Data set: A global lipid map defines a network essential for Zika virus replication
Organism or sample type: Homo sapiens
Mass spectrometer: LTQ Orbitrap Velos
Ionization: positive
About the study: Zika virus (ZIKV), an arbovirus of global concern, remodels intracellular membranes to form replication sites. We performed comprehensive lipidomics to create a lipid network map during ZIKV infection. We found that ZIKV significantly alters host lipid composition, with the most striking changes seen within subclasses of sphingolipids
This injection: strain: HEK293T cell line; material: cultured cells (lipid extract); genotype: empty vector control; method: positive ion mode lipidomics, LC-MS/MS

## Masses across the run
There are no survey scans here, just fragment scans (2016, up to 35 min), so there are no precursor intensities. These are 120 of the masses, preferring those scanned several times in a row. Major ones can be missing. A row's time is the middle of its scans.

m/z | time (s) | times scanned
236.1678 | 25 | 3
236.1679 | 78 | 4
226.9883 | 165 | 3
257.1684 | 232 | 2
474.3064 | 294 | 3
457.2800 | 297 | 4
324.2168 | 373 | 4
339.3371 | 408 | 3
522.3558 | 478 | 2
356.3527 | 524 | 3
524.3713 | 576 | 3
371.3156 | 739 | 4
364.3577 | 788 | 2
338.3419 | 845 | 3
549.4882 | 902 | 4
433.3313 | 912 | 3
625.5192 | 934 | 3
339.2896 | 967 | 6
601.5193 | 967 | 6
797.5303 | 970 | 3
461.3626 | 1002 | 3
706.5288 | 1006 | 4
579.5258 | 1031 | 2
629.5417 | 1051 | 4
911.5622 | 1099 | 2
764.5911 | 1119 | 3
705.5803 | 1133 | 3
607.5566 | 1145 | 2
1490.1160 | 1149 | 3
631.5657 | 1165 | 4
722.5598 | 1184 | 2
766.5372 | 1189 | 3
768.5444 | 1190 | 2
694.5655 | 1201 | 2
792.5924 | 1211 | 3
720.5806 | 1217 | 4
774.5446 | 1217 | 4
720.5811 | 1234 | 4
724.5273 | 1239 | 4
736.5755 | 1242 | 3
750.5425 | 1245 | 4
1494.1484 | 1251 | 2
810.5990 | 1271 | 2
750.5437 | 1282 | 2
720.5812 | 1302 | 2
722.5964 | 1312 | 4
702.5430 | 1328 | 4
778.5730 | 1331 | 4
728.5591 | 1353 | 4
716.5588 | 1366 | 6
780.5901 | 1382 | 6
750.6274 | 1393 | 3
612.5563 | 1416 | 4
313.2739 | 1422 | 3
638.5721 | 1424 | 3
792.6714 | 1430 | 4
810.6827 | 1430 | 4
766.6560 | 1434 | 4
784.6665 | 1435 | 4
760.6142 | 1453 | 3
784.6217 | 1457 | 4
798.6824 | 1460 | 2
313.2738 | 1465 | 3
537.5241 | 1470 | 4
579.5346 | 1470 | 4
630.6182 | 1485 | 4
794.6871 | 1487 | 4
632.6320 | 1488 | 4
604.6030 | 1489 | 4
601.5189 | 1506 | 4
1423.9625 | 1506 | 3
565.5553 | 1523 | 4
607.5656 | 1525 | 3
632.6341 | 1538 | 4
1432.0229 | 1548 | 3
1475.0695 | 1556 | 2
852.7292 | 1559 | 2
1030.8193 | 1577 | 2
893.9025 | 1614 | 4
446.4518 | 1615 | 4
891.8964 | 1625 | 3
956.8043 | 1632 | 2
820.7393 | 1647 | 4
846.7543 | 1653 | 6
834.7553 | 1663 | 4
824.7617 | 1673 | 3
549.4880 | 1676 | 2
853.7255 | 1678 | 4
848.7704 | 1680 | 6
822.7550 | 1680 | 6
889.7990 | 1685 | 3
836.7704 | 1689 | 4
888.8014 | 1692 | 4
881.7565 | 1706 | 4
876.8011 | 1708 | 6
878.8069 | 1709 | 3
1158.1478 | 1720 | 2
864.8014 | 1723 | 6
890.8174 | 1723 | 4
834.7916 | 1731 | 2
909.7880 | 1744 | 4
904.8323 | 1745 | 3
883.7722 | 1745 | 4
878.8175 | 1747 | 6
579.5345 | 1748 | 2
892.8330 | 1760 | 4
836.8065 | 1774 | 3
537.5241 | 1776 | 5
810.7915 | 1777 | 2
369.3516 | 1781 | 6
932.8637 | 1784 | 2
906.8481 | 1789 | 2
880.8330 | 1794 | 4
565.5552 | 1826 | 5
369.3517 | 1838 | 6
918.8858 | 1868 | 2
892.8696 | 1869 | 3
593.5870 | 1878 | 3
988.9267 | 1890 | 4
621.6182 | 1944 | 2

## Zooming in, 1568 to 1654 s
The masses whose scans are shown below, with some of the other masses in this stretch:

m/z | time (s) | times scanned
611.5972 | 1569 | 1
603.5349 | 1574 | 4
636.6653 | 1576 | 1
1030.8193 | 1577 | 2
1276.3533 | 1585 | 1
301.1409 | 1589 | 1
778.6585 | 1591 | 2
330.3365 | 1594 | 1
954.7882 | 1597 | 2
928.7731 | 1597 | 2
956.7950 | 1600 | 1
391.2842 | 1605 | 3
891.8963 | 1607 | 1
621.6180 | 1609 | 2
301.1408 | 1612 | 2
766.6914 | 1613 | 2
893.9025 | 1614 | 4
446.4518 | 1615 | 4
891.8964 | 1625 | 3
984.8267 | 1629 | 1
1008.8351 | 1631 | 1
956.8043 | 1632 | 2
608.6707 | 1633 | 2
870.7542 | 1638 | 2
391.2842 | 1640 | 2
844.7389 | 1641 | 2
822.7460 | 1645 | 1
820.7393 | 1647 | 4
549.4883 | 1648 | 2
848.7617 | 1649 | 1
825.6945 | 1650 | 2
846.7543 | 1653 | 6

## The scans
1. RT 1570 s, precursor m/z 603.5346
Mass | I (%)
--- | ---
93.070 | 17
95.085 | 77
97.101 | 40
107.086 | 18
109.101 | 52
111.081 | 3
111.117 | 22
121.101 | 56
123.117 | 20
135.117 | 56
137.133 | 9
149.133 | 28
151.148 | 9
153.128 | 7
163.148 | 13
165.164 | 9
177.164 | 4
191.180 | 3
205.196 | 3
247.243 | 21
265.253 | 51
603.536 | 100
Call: C39H71O4+; most likely C39H72O5 as [M+H-H2O]+. No structure assigned. Class: Glycerolipids.
Peak formulas, by exact mass:
  m/z 93.070 C7H9+
  m/z 95.085 C7H11+
  m/z 97.101 C7H13+
  m/z 107.086 C8H11+
  m/z 109.101 C8H13+
  m/z 111.081 C7H11O+
  m/z 111.117 C8H15+
  m/z 121.101 C9H13+
  m/z 123.117 C9H15+
  m/z 135.117 C10H15+
  m/z 137.133 C10H17+
  m/z 149.133 C11H17+
  m/z 151.148 C11H19+
  m/z 153.128 C10H17O+
  m/z 163.148 C12H19+
  m/z 165.164 C12H21+
  m/z 177.164 C13H21+
  m/z 191.180 C14H23+
  m/z 205.196 C15H25+
  m/z 247.243 C18H31+
  m/z 265.253 C18H33O+
  m/z 603.536 precursor

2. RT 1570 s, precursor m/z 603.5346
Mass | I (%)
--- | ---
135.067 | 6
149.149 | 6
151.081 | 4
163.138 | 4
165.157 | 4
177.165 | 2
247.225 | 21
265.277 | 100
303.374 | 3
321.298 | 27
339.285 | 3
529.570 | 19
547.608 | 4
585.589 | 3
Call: Ion formula probably C39H71O4+. Much of the strong signal is not assigned to this ion.

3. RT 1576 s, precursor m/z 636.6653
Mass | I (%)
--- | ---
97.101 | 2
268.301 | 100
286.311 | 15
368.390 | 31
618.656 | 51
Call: [M+H]+ of C42H85NO2; a weak lead is N-[(2S,3R)-3-hydroxyoctadecan-2-yl]tetracosanamide, CCCCCCCCCCCCCCCCCCCCCCCC(=O)NC(C)C(O)CCCCCCCCCCCCCCC or something close to it.
Peak formulas, by exact mass:
  m/z 268.301 C18H38N+
  m/z 286.311 C18H40NO+
  m/z 368.390 C24H50NO+
  m/z 618.656 C42H84NO+ (loss of H2O)

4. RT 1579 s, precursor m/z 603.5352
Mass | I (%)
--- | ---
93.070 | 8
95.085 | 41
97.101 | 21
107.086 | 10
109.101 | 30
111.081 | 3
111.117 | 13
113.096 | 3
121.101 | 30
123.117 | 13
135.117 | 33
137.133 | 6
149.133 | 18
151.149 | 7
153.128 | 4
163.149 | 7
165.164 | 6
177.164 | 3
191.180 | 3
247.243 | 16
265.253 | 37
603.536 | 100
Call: C39H71O4+; most likely C39H72O5 as [M+H-H2O]+. No structure assigned.
Peak formulas, by exact mass:
  m/z 93.070 C7H9+
  m/z 95.085 C7H11+
  m/z 97.101 C7H13+
  m/z 107.086 C8H11+
  m/z 109.101 C8H13+
  m/z 111.081 C7H11O+
  m/z 111.117 C8H15+
  m/z 113.096 C7H13O+
  m/z 121.101 C9H13+
  m/z 123.117 C9H15+
  m/z 135.117 C10H15+
  m/z 137.133 C10H17+
  m/z 149.133 C11H17+
  m/z 151.149 C11H19+
  m/z 153.128 C10H17O+
  m/z 163.149 C12H19+
  m/z 165.164 C12H21+
  m/z 177.164 C13H21+
  m/z 191.180 C14H23+
  m/z 247.243 C18H31+
  m/z 265.253 C18H33O+
  m/z 603.536 precursor

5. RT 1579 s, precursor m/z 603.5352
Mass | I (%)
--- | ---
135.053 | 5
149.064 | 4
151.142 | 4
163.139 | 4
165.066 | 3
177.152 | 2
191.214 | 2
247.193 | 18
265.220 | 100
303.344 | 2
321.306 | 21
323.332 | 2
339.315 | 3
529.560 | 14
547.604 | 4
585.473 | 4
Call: Ion formula probably C39H71O4+. Much of the strong signal is not assigned to this ion.

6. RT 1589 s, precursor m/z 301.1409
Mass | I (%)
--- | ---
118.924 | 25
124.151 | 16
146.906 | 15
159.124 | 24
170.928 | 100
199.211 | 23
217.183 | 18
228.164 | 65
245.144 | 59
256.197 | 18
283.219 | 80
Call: Ion formula probably C16H22NaO4+. A better scan would help confirm this.

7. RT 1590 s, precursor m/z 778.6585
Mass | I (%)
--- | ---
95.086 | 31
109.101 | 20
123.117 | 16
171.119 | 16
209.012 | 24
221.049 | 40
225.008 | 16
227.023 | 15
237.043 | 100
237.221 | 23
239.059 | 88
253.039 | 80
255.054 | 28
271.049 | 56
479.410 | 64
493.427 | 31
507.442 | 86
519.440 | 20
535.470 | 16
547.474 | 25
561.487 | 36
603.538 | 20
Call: By mass alone: 123.117 C9H15+, 109.101 C8H13+, 95.086 C7H11+. Formula: undetermined. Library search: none.

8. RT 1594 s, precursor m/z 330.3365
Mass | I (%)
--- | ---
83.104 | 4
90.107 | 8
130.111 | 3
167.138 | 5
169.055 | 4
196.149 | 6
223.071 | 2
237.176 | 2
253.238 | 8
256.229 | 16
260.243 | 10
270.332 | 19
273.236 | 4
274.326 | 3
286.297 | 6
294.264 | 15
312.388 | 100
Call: Ion formula probably C20H44NO2+. Much of the strong signal is not assigned to this ion.

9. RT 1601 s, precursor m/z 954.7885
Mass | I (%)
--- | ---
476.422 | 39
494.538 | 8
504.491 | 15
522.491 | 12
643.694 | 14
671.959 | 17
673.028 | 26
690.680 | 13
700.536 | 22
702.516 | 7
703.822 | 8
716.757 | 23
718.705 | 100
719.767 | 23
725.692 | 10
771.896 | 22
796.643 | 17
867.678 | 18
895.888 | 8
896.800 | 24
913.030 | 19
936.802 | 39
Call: Ion formula probably C56H109NO8P+.

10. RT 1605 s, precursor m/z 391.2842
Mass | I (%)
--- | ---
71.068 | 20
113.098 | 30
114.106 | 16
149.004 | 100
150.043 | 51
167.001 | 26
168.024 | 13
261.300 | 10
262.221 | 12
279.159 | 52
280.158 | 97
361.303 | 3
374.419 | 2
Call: C24H39O4+; most likely C24H38O4 as [M+H]+. No structure assigned. Much of the strong signal is not assigned to this ion.

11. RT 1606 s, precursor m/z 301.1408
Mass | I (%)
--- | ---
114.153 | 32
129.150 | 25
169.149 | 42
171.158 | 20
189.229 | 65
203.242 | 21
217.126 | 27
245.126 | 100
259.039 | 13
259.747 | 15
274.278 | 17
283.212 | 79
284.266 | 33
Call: Ion formula probably C16H22NaO4+. A better scan would help confirm this. Much of the strong signal is not assigned to this ion.

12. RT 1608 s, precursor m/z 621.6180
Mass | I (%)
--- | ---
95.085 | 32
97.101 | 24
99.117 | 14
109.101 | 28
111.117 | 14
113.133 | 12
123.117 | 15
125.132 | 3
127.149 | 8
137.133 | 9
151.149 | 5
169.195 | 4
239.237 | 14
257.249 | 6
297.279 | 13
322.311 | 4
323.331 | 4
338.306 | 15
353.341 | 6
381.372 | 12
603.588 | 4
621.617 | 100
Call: Ranked ion formulas (unconfirmed): C41H81O3+ 0.81. The first would be C41H80O3 as [M+H]+. Assuming C41H81O3+: fragments: 381.372 C25H49O2+, 353.341 C23H45O2+, 323.331 C22H43O+, 297.279 C19H37O2+, 257.249 C16H33O2+, 239.237 C16H31O+, 169.195 C12H25+, 151.149 C11H19+, 137.133 C10H17+, 127.149 C9H19+, 125.132 C9H17+, 123.117 C9H15+, 113.133 C8H17+, 111.117 C8H15+, 109.101 C8H13+, 99.117 C7H15+, 97.101 C7H13+, 95.085 C7H11+. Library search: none.

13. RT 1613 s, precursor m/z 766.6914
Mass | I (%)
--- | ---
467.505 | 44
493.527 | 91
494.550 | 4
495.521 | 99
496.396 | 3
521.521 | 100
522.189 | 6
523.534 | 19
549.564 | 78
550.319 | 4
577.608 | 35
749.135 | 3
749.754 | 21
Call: Ion formula probably C47H92NO6+. A better scan would help confirm this.

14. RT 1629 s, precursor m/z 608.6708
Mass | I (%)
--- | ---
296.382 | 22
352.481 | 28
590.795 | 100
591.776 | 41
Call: Likely inorganic or metal-containing ion. A better scan would help confirm this.

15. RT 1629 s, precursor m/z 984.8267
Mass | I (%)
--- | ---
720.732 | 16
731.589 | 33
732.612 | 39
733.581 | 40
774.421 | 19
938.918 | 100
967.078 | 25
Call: Ion formula probably C58H113NO8P+. The selected precursor is its M+2 isotope peak.

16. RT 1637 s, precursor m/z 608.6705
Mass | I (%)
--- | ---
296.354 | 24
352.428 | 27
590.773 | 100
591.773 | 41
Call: Likely inorganic or metal-containing ion. A better scan would help confirm this.

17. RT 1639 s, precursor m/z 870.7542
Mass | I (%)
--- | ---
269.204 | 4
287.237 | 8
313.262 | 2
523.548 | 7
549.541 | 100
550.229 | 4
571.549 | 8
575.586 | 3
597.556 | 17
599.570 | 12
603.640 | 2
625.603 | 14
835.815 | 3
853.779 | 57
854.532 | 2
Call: Ion formula probably C55H100NO6+.
Peak formulas, by exact mass:
  m/z 287.237 C20H31O+
  m/z 549.541 C40H69+

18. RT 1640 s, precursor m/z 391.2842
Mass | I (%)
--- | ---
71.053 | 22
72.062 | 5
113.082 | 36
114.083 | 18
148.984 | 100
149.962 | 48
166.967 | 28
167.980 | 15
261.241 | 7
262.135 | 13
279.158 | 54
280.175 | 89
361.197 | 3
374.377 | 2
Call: Ion formula probably C24H39O4+. Much of the strong signal is not assigned to this ion.

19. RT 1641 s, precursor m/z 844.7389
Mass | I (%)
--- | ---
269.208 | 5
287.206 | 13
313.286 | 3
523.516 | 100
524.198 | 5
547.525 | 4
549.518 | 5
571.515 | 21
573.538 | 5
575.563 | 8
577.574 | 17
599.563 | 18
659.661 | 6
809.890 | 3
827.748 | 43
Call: Ion formula probably C53H98NO6+. A better scan would help confirm this.

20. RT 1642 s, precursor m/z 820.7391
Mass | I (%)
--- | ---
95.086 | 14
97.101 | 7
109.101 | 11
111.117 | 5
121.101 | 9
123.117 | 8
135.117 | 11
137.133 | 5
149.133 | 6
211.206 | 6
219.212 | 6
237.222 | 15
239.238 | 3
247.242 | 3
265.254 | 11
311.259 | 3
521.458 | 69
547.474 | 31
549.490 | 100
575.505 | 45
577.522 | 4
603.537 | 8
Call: Lipid: TG 48:2 (C51H94O6, [M+NH4]+).
Peak formulas, by exact mass:
  m/z 95.086 C7H11+
  m/z 97.101 C7H13+
  m/z 109.101 C8H13+
  m/z 111.117 C8H15+
  m/z 121.101 C9H13+
  m/z 123.117 C9H15+
  m/z 135.117 C10H15+
  m/z 137.133 C10H17+
  m/z 149.133 C11H17+
  m/z 211.206 C14H27O+
  m/z 219.212 C16H27+
  m/z 237.222 C16H29O+
  m/z 265.254 C18H33O+
  m/z 521.458 C33H61O4+
  m/z 547.474 C35H63O4+
  m/z 549.490 C35H65O4+
  m/z 575.505 C37H67O4+
  m/z 603.537 C39H71O4+

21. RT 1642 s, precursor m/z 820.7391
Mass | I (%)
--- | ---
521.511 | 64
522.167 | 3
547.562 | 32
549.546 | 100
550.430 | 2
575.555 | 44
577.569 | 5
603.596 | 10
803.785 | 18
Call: The ion is C51H98NO6+. A better scan would help confirm this.

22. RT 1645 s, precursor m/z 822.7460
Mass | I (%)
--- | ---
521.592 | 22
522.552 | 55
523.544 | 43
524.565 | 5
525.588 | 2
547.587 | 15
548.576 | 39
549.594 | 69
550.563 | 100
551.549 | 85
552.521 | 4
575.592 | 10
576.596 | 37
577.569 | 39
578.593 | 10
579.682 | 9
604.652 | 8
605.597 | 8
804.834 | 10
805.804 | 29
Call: The ion is C51H98NO6+. The selected precursor is its M+2 isotope peak.

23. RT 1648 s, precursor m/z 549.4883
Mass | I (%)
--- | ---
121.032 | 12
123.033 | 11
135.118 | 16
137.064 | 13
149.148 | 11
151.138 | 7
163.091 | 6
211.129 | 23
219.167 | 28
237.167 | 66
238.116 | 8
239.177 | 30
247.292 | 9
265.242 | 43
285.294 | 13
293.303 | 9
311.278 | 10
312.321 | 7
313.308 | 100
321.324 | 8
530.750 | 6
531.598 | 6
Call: The ion is C35H65O4+. A better scan would help confirm this.

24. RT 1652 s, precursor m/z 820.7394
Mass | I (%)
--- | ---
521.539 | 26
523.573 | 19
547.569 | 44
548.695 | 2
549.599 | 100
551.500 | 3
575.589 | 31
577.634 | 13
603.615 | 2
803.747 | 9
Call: The ion is C51H98NO6+. Class: Glycerolipids. A better scan would help confirm this.
Peak formulas, by exact mass:
  m/z 549.599 C38H77O+

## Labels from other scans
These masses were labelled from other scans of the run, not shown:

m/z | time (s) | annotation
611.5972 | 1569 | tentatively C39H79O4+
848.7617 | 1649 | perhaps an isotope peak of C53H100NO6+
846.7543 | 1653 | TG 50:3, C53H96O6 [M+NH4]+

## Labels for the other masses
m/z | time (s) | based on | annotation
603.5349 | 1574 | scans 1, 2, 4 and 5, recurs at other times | probably C39H72O5 [M+H-H2O]+ (perhaps background, or a peak's tail)
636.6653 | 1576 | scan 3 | tentatively N-[(2S,3R)-3-hydroxyoctadecan-2-yl]tetracosanamide or an isomer, C42H85NO2 [M+H]+
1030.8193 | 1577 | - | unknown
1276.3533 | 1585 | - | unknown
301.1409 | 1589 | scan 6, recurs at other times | tentatively C16H22NaO4+ (perhaps background, or a peak's tail)
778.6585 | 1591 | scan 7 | unknown
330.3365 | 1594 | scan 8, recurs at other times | tentatively C20H44NO2+ (the spectrum may be mixed) (perhaps background, or a peak's tail)
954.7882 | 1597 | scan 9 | tentatively C56H109NO8P+
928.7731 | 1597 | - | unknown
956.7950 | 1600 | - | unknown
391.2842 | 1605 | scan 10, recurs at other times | probably C24H38O4 [M+H]+ (the spectrum may be mixed) (perhaps background, or a peak's tail)
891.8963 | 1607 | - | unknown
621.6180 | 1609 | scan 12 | unknown
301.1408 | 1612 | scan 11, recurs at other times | tentatively C16H22NaO4+ (the spectrum may be mixed) (perhaps background, or a peak's tail)
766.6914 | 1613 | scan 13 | tentatively C47H92NO6+
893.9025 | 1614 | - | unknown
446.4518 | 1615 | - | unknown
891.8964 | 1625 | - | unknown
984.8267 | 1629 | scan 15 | perhaps an isotope peak of C58H113NO8P+
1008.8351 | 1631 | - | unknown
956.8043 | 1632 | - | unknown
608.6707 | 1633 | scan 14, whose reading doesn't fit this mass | unknown
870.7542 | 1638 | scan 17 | tentatively C55H100NO6+
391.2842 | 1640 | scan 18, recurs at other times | tentatively C24H39O4+ (the spectrum may be mixed) (perhaps background, or a peak's tail)
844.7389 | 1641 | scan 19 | tentatively C53H98NO6+
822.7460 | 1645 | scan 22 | perhaps an isotope peak of C51H98NO6+
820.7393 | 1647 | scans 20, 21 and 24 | TG 48:2, C51H94O6 [M+NH4]+
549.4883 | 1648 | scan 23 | probably C35H65O4+
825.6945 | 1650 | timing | probably [M+Na]+ of the molecule that gives 820.7393 (TG 48:2)

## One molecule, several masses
- At 1647 s, 2 masses probably come from one molecule, TG 48:2 (C51H94O6): 820.7393 [M+NH4]+ and 825.6945 [M+Na]+.